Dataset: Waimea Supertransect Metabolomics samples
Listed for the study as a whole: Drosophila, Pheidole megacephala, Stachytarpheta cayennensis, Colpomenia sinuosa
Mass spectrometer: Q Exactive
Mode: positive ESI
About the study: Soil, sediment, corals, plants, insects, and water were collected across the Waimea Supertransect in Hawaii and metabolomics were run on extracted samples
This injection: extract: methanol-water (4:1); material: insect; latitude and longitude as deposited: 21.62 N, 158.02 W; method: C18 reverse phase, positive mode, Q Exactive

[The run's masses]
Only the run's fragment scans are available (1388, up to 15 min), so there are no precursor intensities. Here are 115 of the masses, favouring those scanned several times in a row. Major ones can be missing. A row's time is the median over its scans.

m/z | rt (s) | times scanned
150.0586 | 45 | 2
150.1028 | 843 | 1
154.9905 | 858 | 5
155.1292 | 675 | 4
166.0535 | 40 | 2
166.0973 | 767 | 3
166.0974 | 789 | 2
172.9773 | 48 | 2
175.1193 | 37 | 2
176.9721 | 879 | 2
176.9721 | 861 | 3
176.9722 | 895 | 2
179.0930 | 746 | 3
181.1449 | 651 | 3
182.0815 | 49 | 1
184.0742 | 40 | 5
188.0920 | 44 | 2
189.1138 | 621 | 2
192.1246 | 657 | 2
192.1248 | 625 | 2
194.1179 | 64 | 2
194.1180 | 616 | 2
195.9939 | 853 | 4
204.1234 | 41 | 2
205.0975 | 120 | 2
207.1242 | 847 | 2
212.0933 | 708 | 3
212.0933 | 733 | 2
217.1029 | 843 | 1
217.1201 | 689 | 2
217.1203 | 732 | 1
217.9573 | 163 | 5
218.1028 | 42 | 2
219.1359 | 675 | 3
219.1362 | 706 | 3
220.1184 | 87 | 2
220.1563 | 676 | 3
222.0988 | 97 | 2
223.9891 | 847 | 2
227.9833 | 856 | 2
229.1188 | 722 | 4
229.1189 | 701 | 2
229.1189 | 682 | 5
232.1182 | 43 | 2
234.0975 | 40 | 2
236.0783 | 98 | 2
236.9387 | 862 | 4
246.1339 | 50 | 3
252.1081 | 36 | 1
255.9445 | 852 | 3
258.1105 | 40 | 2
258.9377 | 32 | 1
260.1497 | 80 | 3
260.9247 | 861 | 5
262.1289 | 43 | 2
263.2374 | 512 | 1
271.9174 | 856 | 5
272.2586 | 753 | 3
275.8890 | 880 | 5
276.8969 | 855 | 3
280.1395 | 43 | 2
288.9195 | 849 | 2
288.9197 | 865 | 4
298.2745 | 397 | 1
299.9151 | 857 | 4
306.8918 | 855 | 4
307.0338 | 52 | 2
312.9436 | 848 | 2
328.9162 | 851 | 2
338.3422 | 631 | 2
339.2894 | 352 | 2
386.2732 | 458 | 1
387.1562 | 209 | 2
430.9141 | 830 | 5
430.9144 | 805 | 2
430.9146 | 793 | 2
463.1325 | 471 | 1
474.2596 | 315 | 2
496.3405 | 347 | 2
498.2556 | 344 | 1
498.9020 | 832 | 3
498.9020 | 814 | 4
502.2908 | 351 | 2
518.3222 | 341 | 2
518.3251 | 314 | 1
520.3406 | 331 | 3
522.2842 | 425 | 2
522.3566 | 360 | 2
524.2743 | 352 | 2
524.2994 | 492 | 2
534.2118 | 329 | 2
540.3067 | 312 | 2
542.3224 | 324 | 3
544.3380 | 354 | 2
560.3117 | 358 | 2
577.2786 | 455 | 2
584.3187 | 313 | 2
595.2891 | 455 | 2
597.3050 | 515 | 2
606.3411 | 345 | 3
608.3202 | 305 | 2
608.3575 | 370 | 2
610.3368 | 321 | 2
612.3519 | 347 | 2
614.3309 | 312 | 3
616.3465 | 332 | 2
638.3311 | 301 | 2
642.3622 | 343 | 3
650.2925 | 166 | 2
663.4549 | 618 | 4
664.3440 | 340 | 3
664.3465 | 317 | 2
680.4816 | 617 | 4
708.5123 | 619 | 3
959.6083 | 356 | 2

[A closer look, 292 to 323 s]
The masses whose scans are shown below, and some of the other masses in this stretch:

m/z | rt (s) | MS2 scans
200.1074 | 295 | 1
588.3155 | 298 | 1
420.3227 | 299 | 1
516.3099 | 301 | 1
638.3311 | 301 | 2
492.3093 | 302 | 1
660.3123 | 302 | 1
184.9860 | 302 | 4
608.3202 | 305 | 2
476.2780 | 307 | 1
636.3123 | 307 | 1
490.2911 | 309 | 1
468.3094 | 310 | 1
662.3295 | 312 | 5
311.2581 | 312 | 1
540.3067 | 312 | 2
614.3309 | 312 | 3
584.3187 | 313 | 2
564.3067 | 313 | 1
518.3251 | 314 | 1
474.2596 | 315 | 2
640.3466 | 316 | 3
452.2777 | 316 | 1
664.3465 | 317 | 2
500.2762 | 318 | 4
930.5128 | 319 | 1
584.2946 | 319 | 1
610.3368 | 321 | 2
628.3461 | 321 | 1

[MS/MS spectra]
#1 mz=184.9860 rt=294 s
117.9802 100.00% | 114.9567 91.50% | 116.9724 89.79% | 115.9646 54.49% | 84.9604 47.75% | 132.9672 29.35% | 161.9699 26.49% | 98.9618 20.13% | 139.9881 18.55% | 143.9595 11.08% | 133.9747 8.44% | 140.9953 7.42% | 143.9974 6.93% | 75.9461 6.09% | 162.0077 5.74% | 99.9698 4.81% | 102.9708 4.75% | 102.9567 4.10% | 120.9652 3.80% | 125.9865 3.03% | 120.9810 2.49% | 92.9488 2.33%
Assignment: Reads as inorganic or metal-containing ion. Confidence 0.80.

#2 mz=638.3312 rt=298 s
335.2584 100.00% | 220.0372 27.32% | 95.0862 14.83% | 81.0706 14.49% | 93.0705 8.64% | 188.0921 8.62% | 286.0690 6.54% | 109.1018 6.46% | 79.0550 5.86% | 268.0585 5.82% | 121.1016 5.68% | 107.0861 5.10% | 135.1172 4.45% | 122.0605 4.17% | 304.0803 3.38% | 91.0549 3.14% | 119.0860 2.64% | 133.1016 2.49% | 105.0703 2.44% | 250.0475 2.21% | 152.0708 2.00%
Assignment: Composition C29H53NO12P+; not identified further. Confidence 0.98.
Annotated peaks: 335.2584: C21H35O3+; 286.0690: C8H17NO8P+; 268.0585: C8H15NO7P+; 220.0372: C7H11NO5P+; 188.0921: C8H14NO4+; 135.1172: C10H15+; 122.0605: C7H8NO+; 121.1016: C9H13+; 109.1018: C8H13+; 107.0861: C8H11+; 95.0862: C7H11+; 93.0705: C7H9+; 81.0706: C6H9+; 79.0550: C6H7+

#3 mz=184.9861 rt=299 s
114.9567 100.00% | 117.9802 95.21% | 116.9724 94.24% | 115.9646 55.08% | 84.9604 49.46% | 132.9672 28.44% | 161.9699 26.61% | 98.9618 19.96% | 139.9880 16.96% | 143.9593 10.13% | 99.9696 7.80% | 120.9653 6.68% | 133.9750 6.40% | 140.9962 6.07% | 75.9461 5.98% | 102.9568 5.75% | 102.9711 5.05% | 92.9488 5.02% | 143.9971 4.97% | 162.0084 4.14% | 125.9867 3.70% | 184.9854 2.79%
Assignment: Reads as inorganic or metal-containing ion. Confidence 0.80.

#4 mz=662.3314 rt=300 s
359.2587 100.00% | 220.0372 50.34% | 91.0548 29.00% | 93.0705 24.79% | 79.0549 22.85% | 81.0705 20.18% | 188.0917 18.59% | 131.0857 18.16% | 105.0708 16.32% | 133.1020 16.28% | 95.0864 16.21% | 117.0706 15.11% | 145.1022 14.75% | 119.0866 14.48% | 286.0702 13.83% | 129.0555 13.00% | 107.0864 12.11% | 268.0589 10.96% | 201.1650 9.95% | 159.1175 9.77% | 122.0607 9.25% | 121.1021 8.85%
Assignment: Candidate ion formulas, none certain: C31H53NO12P+ 0.28; C36H49NNaO9+ 0.12. Fragments with one fitting formula: 159.1175 C12H15+, 145.1022 C11H13+, 133.1020 C10H13+, 131.0857 C10H11+, 129.0555 C6H9O3+, 122.0607 C7H8NO+, 121.1021 C9H13+, 117.0706 C9H9+, 107.0864 C8H11+, 105.0708 C8H9+, 95.0864 C7H11+, 93.0705 C7H9+, 91.0548 C7H7+, 81.0705 C6H9+, 79.0549 C6H7+.

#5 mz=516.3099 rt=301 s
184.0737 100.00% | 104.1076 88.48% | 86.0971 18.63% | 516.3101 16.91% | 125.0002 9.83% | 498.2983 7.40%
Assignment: LPC 18:4, C26H46NO7P, [M+H]+; lysophosphatidylcholine by its class-specific fragments. Double-bond position and branching are not determined.
Annotated peaks: 516.3101: precursor; 184.0737: C5H15NO4P+; 125.0002: C2H6O4P+; 104.1076: C5H14NO+; 86.0971: C5H12N+

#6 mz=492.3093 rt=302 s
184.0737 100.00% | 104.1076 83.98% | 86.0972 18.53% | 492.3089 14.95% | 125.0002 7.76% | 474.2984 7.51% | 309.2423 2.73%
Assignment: [M+H]+ of LPC 16:2, C24H46NO7P (rule-based lipid annotation).
Annotated peaks: 492.3089: precursor; 474.2984: C24H45NO6P+ loss of H2O; 184.0737: C5H15NO4P+; 125.0002: C2H6O4P+; 104.1076: C5H14NO+; 86.0972: C5H12N+

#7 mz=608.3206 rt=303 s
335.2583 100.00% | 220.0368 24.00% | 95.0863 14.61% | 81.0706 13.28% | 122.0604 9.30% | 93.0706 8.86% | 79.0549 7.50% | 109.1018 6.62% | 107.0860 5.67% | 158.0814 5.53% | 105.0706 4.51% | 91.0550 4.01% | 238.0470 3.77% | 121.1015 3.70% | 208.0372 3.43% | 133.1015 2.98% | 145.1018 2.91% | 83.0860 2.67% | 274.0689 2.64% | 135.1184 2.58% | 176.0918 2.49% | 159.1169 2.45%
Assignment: Fragments with one fitting formula: 158.0814 C7H12NO3+, 122.0604 C7H8NO+, 109.1018 C8H13+, 107.0860 C8H11+, 95.0863 C7H11+, 93.0706 C7H9+, 81.0706 C6H9+, 79.0549 C6H7+.

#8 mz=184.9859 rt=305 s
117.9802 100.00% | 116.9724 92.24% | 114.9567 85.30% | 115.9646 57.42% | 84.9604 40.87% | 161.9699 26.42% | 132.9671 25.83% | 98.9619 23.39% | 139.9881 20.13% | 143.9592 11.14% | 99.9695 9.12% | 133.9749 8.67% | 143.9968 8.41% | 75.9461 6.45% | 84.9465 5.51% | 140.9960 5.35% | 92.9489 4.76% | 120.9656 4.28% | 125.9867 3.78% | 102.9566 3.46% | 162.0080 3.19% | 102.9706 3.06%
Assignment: Reads as inorganic or metal-containing ion. Confidence 0.80.

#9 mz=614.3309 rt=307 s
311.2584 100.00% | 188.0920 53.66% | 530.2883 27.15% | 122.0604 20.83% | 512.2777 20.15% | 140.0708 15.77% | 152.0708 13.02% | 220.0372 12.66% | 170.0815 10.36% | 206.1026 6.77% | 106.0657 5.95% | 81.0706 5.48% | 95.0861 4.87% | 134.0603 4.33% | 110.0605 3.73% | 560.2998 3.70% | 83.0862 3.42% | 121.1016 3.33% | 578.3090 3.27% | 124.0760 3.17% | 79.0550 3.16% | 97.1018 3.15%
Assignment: Ion C27H53NO12P+, likely [M+H]+ of C27H52NO12P; structure open. Confidence 0.93. Likely class: Glycerophospholipids.
Annotated peaks: 530.2883: C26H45NO8P+; 512.2777: C26H43NO7P+; 311.2584: C19H35O3+; 220.0372: C7H11NO5P+; 206.1026: C8H16NO5+; 188.0920: C8H14NO4+; 170.0815: C8H12NO3+; 152.0708: C8H10NO2+; 140.0708: C7H10NO2+; 134.0603: C8H8NO+; 122.0604: C7H8NO+; 106.0657: C7H8N+; 95.0861: C7H11+; 81.0706: C6H9+
Possible structures for C27H52NO12P [M+H]+ (probability): CCCCCCC=CCCCCCCCC(=O)OCC(O)COP(=O)(O)OCCNCC1(O)OCC(O)C(O)C1O (in silico), p=13%; CCCCCCC=CCCCCCCCC(=O)OC(CO)COP(=O)(O)OCCNCC1(O)OCC(O)C(O)C1O (in silico), p=6%; none of these, p=81%

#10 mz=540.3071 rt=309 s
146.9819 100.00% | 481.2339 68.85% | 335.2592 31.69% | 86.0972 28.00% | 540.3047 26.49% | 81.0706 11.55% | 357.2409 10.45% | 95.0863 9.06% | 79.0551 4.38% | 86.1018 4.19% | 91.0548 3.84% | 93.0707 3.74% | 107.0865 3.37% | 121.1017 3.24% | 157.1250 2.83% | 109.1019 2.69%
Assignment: Tentatively the lipid LPC 18:3 (C26H48NO7P, [M+Na]+). Confidence 0.64.
Annotated peaks: 540.3047: precursor; 481.2339: C23H39NaO7P+ loss of C3H9N; 335.2592: C21H35O3+; 146.9819: C2H5NaO4P+; 95.0863: C7H11+; 86.0972: C5H12N+; 81.0706: C6H9+; 79.0551: C6H7+

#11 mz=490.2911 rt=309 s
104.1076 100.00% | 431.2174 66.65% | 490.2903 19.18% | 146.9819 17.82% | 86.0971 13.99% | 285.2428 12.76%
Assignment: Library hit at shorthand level: LPC 14:0 | C22H46NO7P | [M+Na]+.
Annotated peaks: 490.2903: precursor; 431.2174: C19H37NaO7P+ loss of C3H9N; 285.2428: C17H33O3+; 146.9819: C2H5NaO4P+; 104.1076: C5H14NO+; 86.0971: C5H12N+

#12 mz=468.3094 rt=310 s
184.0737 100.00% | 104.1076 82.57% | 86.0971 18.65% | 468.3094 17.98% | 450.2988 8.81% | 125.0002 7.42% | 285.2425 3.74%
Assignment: Elutes with scan 11, and the two masses fit one molecule, C22H46NO7P, as [M+Na]+ there and [M+H]+ here. Level 3: LPC 14:0 | C22H46NO7P | [M+H]+.
Annotated peaks: 468.3094: precursor; 450.2988: C22H45NO6P+ loss of H2O; 184.0737: C5H15NO4P+; 125.0002: C2H6O4P+; 104.1076: C5H14NO+; 86.0971: C5H12N+

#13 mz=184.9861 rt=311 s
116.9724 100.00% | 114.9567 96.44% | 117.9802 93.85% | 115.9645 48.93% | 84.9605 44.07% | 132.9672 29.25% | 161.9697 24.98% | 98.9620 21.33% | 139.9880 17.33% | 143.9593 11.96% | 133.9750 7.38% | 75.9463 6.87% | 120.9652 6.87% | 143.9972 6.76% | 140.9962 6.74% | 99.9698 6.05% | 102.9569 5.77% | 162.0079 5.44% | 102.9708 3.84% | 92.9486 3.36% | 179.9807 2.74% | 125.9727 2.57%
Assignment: Reads as inorganic or metal-containing ion. Confidence 0.80.

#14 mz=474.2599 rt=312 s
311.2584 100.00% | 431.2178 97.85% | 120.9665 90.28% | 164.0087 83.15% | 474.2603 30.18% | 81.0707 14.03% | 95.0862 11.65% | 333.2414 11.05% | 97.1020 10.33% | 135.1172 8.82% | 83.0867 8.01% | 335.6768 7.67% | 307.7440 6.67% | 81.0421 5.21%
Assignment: Ion C21H42NNaO7P+, likely [M+Na]+ of C21H42NO7P; structure open. Confidence 0.99.
Annotated peaks: 474.2603: precursor; 431.2178: C19H37NaO7P+ loss of C2H5N; 333.2414: C19H34NaO3+; 311.2584: C19H35O3+; 164.0087: C2H8NNaO4P+; 135.1172: C10H15+; 97.1020: C7H13+; 95.0862: C7H11+; 83.0867: C6H11+; 81.0707: C6H9+

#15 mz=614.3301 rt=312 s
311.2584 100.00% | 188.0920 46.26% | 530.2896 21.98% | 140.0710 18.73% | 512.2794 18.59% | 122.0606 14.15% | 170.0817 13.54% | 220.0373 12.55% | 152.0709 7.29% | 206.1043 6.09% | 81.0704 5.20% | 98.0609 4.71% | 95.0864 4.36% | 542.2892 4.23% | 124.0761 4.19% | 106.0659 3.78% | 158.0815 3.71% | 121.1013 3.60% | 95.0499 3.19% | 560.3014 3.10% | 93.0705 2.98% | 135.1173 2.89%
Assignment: Ion C27H53NO12P+, likely [M+H]+ of C27H52NO12P; structure open. Confidence 0.93.
Annotated peaks: 542.2892: C27H45NO8P+; 530.2896: C26H45NO8P+; 512.2794: C26H43NO7P+; 311.2584: C19H35O3+; 220.0373: C7H11NO5P+; 188.0920: C8H14NO4+; 170.0817: C8H12NO3+; 152.0709: C8H10NO2+; 140.0710: C7H10NO2+; 124.0761: C7H10NO+; 122.0606: C7H8NO+; 98.0609: C5H8NO+; 95.0864: C7H11+; 81.0704: C6H9+
Possible structures for C27H52NO12P [M+H]+ (probability): CCCCCCC=CCCCCCCCC(=O)OCC(O)COP(=O)(O)OCCNCC1(O)OCC(O)C(O)C1O (in silico), p=13%; CCCCCCC=CCCCCCCCC(=O)OC(CO)COP(=O)(O)OCCNCC1(O)OCC(O)C(O)C1O (in silico), p=6%; none of these, p=81%

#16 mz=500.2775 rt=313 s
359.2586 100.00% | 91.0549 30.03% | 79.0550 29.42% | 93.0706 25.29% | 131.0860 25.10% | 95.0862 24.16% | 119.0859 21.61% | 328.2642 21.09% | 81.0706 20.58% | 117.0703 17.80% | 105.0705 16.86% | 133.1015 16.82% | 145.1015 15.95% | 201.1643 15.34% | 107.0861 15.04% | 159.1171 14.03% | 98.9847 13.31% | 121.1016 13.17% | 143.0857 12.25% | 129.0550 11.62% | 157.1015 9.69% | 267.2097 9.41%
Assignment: [M+H]+ of LPE 20:5, C25H42NO7P (rule-based lipid annotation). The chain is known only by its carbons and double bonds.
Annotated peaks: 359.2586: C23H35O3+; 328.2642: C22H34NO+; 267.2097: C13H32O3P+; 201.1643: C15H21+; 159.1171: C12H15+; 157.1015: C12H13+; 145.1015: C11H13+; 143.0857: C11H11+; 133.1015: C10H13+; 131.0860: C10H11+; 129.0550: C6H9O3+; 121.1016: C9H13+; 119.0859: C9H11+; 117.0703: C9H9+; 107.0861: C8H11+; 105.0705: C8H9+; 98.9847: H4O4P+; 95.0862: C7H11+; 93.0706: C7H9+; 91.0549: C7H7+; 81.0706: C6H9+; 79.0550: C6H7+

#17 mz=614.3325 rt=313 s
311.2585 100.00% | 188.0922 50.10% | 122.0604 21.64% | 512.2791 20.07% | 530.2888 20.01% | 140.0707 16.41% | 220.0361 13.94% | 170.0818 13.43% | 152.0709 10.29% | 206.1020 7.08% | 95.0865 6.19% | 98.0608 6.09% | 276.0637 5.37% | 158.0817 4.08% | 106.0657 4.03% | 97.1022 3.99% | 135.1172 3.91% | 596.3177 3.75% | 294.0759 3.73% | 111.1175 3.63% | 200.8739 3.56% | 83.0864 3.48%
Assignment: Ion C27H53NO12P+, likely [M+H]+ of C27H52NO12P; structure open. Confidence 0.92. Likely class: Glycerophospholipids.
Annotated peaks: 530.2888: C26H45NO8P+; 512.2791: C26H43NO7P+; 311.2585: C19H35O3+; 276.0637: C10H15NO6P+; 188.0922: C8H14NO4+; 170.0818: C8H12NO3+; 158.0817: C7H12NO3+; 152.0709: C8H10NO2+; 140.0707: C7H10NO2+; 122.0604: C7H8NO+; 106.0657: C7H8N+; 98.0608: C5H8NO+; 95.0865: C7H11+
Possible structures for C27H52NO12P [M+H]+ (probability): CCCCCCC=CCCCCCCCC(=O)OCC(O)COP(=O)(O)OCCNCC1(O)OCC(O)C(O)C1O (in silico), p=13%; CCCCCCC=CCCCCCCCC(=O)OC(CO)COP(=O)(O)OCCNCC1(O)OCC(O)C(O)C1O (in silico), p=6%; none of these, p=81%

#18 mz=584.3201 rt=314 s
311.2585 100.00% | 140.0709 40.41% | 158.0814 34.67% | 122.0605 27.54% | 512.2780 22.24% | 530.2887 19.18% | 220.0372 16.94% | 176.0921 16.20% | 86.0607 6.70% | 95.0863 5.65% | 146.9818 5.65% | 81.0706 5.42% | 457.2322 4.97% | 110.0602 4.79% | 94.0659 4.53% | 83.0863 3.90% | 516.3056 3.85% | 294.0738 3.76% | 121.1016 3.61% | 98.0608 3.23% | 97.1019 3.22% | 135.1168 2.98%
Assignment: Ion C26H51NO11P+, likely [M+H]+ of C26H50NO11P; structure open. Confidence 0.73.
Annotated peaks: 530.2887: C26H45NO8P+ loss of 3 H2O; 512.2780: C26H43NO7P+; 311.2585: C19H35O3+; 220.0372: C7H11NO5P+; 176.0921: C7H14NO4+; 158.0814: C7H12NO3+; 140.0709: C7H10NO2+; 122.0605: C7H8NO+; 110.0602: C6H8NO+; 95.0863: C7H11+; 94.0659: C6H8N+; 86.0607: C4H8NO+; 81.0706: C6H9+

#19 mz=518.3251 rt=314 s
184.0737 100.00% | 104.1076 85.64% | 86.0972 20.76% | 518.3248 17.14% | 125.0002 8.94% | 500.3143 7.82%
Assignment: Comes out with scan 10, and the two masses fit one molecule, C26H48NO7P, as [M+Na]+ there and [M+H]+ here. lysophosphatidylcholine; LPC 18:3; C26H48NO7P; [M+H]+.
Annotated peaks: 518.3248: precursor; 500.3143: C26H47NO6P+ loss of H2O; 184.0737: C5H15NO4P+; 125.0002: C2H6O4P+; 104.1076: C5H14NO+; 86.0972: C5H12N+

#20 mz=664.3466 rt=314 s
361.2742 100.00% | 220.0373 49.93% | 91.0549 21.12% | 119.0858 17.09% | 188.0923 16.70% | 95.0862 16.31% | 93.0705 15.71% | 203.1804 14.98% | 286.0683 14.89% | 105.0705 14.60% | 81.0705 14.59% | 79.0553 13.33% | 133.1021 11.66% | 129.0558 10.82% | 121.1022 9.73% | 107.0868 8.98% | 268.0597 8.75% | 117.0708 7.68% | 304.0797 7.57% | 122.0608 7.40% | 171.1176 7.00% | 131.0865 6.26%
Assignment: Ion C31H55NO12P+, likely [M+H]+ of C31H54NO12P; structure open. Confidence 0.87.
Annotated peaks: 361.2742: C23H37O3+; 304.0797: C8H19NO9P+; 268.0597: C8H15NO7P+; 220.0373: C7H11NO5P+; 203.1804: C15H23+; 188.0923: C8H14NO4+; 171.1176: C13H15+; 133.1021: C10H13+; 131.0865: C10H11+; 129.0558: C6H9O3+; 122.0608: C7H8NO+; 121.1022: C9H13+; 119.0858: C9H11+; 117.0708: C9H9+; 107.0868: C8H11+; 105.0705: C8H9+; 95.0862: C7H11+; 93.0705: C7H9+; 91.0549: C7H7+; 81.0705: C6H9+; 79.0553: C6H7+
Possible structures for C31H54NO12P [M+H]+ (probability): CCCCCC=CCC=CCC=CCC=CCCCC(=O)OC(CO)COP(=O)(O)OCCNCC1(O)OCC(O)C(O)C1O (in silico), p=15%; CCCCCC=CCC=CCC=CCC=CCCCC(=O)OCC(O)COP(=O)(O)OCCNCC1(O)OCC(O)C(O)C1O (in silico), p=3%; none of these, p=82%

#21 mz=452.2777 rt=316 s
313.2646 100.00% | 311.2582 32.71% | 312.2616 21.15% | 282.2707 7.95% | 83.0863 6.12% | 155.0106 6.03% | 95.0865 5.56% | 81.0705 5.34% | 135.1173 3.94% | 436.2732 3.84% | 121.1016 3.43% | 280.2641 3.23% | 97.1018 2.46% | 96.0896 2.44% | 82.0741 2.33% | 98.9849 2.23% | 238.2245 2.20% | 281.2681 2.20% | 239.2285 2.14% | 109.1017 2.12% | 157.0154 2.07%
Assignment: Appears at about the same time as scan 14, and the two masses fit one molecule, C21H42NO7P, as [M+Na]+ there and [M+H]+ here. Lipid: LPE 16:1 (C21H42NO7P, [M+H]+).
Annotated peaks: 155.0106: C3H8O5P+; 95.0865: C7H11+; 83.0863: C6H11+; 81.0705: C6H9+

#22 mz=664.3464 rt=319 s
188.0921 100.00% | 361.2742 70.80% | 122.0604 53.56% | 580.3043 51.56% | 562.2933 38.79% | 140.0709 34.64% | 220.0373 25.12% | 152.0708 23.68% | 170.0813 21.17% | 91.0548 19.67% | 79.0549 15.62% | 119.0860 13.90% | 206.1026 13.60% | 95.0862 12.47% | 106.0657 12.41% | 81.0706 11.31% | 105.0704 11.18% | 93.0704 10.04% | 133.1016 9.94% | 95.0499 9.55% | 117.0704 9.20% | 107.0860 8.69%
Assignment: Ion C31H55NO12P+, likely [M+H]+ of C31H54NO12P; structure open. Confidence 0.93.
Annotated peaks: 580.3043: C30H47NO8P+; 562.2933: C27H47O10P+•; 361.2742: C23H37O3+; 220.0373: C7H11NO5P+; 206.1026: C8H16NO5+; 188.0921: C8H14NO4+; 170.0813: C8H12NO3+; 152.0708: C8H10NO2+; 140.0709: C7H10NO2+; 133.1016: C10H13+; 122.0604: C7H8NO+; 119.0860: C9H11+; 117.0704: C9H9+; 107.0860: C8H11+; 106.0657: C7H8N+; 105.0704: C8H9+; 95.0862: C7H11+; 95.0499: C6H7O+; 93.0704: C7H9+; 91.0548: C7H7+; 81.0706: C6H9+; 79.0549: C6H7+
Possible structures for C31H54NO12P [M+H]+ (probability): CCCCCC=CCC=CCC=CCC=CCCCC(=O)OC(CO)COP(=O)(O)OCCNCC1(O)OCC(O)C(O)C1O (in silico), p=14%; CCCCCC=CCC=CCC=CCC=CCCCC(=O)OCC(O)COP(=O)(O)OCCNCC1(O)OCC(O)C(O)C1O (in silico), p=8%; none of these, p=78%

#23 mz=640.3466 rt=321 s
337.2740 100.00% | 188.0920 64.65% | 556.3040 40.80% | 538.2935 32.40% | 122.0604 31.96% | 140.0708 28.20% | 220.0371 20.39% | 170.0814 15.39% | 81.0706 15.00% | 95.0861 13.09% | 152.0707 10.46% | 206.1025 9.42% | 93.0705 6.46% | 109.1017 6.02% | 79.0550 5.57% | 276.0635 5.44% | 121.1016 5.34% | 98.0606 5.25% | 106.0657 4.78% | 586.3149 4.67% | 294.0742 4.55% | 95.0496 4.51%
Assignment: Ion C29H55NO12P+, likely [M+H]+ of C29H54NO12P; structure open. Confidence 0.93.
Annotated peaks: 586.3149: C29H49NO9P+ loss of 3 H2O; 556.3040: C28H47NO8P+; 538.2935: C28H45NO7P+; 294.0742: C10H17NO7P+; 276.0635: C10H15NO6P+; 220.0371: C7H11NO5P+; 206.1025: C8H16NO5+; 188.0920: C8H14NO4+; 170.0814: C8H12NO3+; 152.0707: C8H10NO2+; 140.0708: C7H10NO2+; 122.0604: C7H8NO+; 121.1016: C9H13+; 109.1017: C8H13+; 106.0657: C7H8N+; 98.0606: C5H8NO+; 95.0861: C7H11+; 95.0496: C6H7O+; 93.0705: C7H9+; 81.0706: C6H9+; 79.0550: C6H7+
Possible structures for C29H54NO12P [M+H]+ (probability): CCCCCC=CCC=CCCCCCCCC(=O)OCC(O)COP(=O)(O)OCCNCC1(O)OCC(O)C(O)C1O, p=39%; CCCCCC=CCC=CCCCCCCCC(=O)OC(CO)COP(=O)(O)OCCNCC1(O)OCC(O)C(O)C1O, p=27%; Hexosyl LPE 18:2, CCCCCC=CCC=CCCCCCCCC(=O)OC(CO)COP(=O)(O)OCCNC1OC(CO)C(O)C(O)C1O, p=6%; none of these, p=28%

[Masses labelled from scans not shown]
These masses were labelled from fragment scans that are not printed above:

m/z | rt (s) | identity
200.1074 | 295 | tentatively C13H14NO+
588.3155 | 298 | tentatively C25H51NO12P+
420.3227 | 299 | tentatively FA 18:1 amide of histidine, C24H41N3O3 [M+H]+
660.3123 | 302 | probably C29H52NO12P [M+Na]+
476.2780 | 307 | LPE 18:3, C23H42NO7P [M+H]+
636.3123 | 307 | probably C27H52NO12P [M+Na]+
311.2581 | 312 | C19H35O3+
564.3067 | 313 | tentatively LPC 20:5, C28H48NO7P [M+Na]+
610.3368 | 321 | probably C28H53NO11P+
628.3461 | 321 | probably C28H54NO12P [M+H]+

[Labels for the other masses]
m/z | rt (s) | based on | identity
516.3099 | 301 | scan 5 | LPC 18:4, C26H46NO7P [M+H]+
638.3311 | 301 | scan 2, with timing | probably [M+H]+ of the molecule that gives 660.3123 (C29H52NO12P)
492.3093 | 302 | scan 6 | LPC 16:2, C24H46NO7P [M+H]+
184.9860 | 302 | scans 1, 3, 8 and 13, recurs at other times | probably an inorganic or metal-containing ion (perhaps background, or a peak's tail)
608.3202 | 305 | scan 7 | unassigned
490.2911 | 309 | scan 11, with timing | probably [M+Na]+ of the molecule that gives 468.3094 (LPC 14:0)
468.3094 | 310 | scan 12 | LPC 14:0, C22H46NO7P [M+H]+
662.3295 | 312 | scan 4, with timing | probably [M+Na]+ of the molecule that gives 640.3466 (C29H54NO12P)
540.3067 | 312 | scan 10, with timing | probably [M+Na]+ of the molecule that gives 518.3251 (LPC 18:3)
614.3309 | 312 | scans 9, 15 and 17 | probably C27H52NO12P [M+H]+
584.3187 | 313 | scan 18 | probably C26H50NO11P [M+H]+
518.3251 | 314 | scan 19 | LPC 18:3, C26H48NO7P [M+H]+
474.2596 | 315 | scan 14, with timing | probably [M+Na]+ of the molecule that gives 452.2777 (LPE 16:1)
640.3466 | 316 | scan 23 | probably C29H54NO12P [M+H]+
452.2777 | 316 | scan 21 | LPE 16:1, C21H42NO7P [M+H]+
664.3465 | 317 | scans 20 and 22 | probably C31H54NO12P [M+H]+
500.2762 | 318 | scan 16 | LPE 20:5, C25H42NO7P [M+H]+
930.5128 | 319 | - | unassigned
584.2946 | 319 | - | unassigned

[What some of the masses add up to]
- At 302 s, 2 masses probably come from one molecule, C29H52NO12P: 660.3123 [M+Na]+ and 638.3311 [M+H]+.
- At 310 s, 2 masses probably come from one molecule, LPC 14:0 (C22H46NO7P): 468.3094 [M+H]+ and 490.2911 [M+Na]+.
- At 314 s, 2 masses probably come from one molecule, LPC 18:3 (C26H48NO7P): 518.3251 [M+H]+ and 540.3067 [M+Na]+.
- At 316 s, 2 masses probably come from one molecule, C29H54NO12P: 640.3466 [M+H]+ and 662.3295 [M+Na]+.
- At 316 s, 2 masses probably come from one molecule, LPE 16:1 (C21H42NO7P): 452.2777 [M+H]+ and 474.2596 [M+Na]+.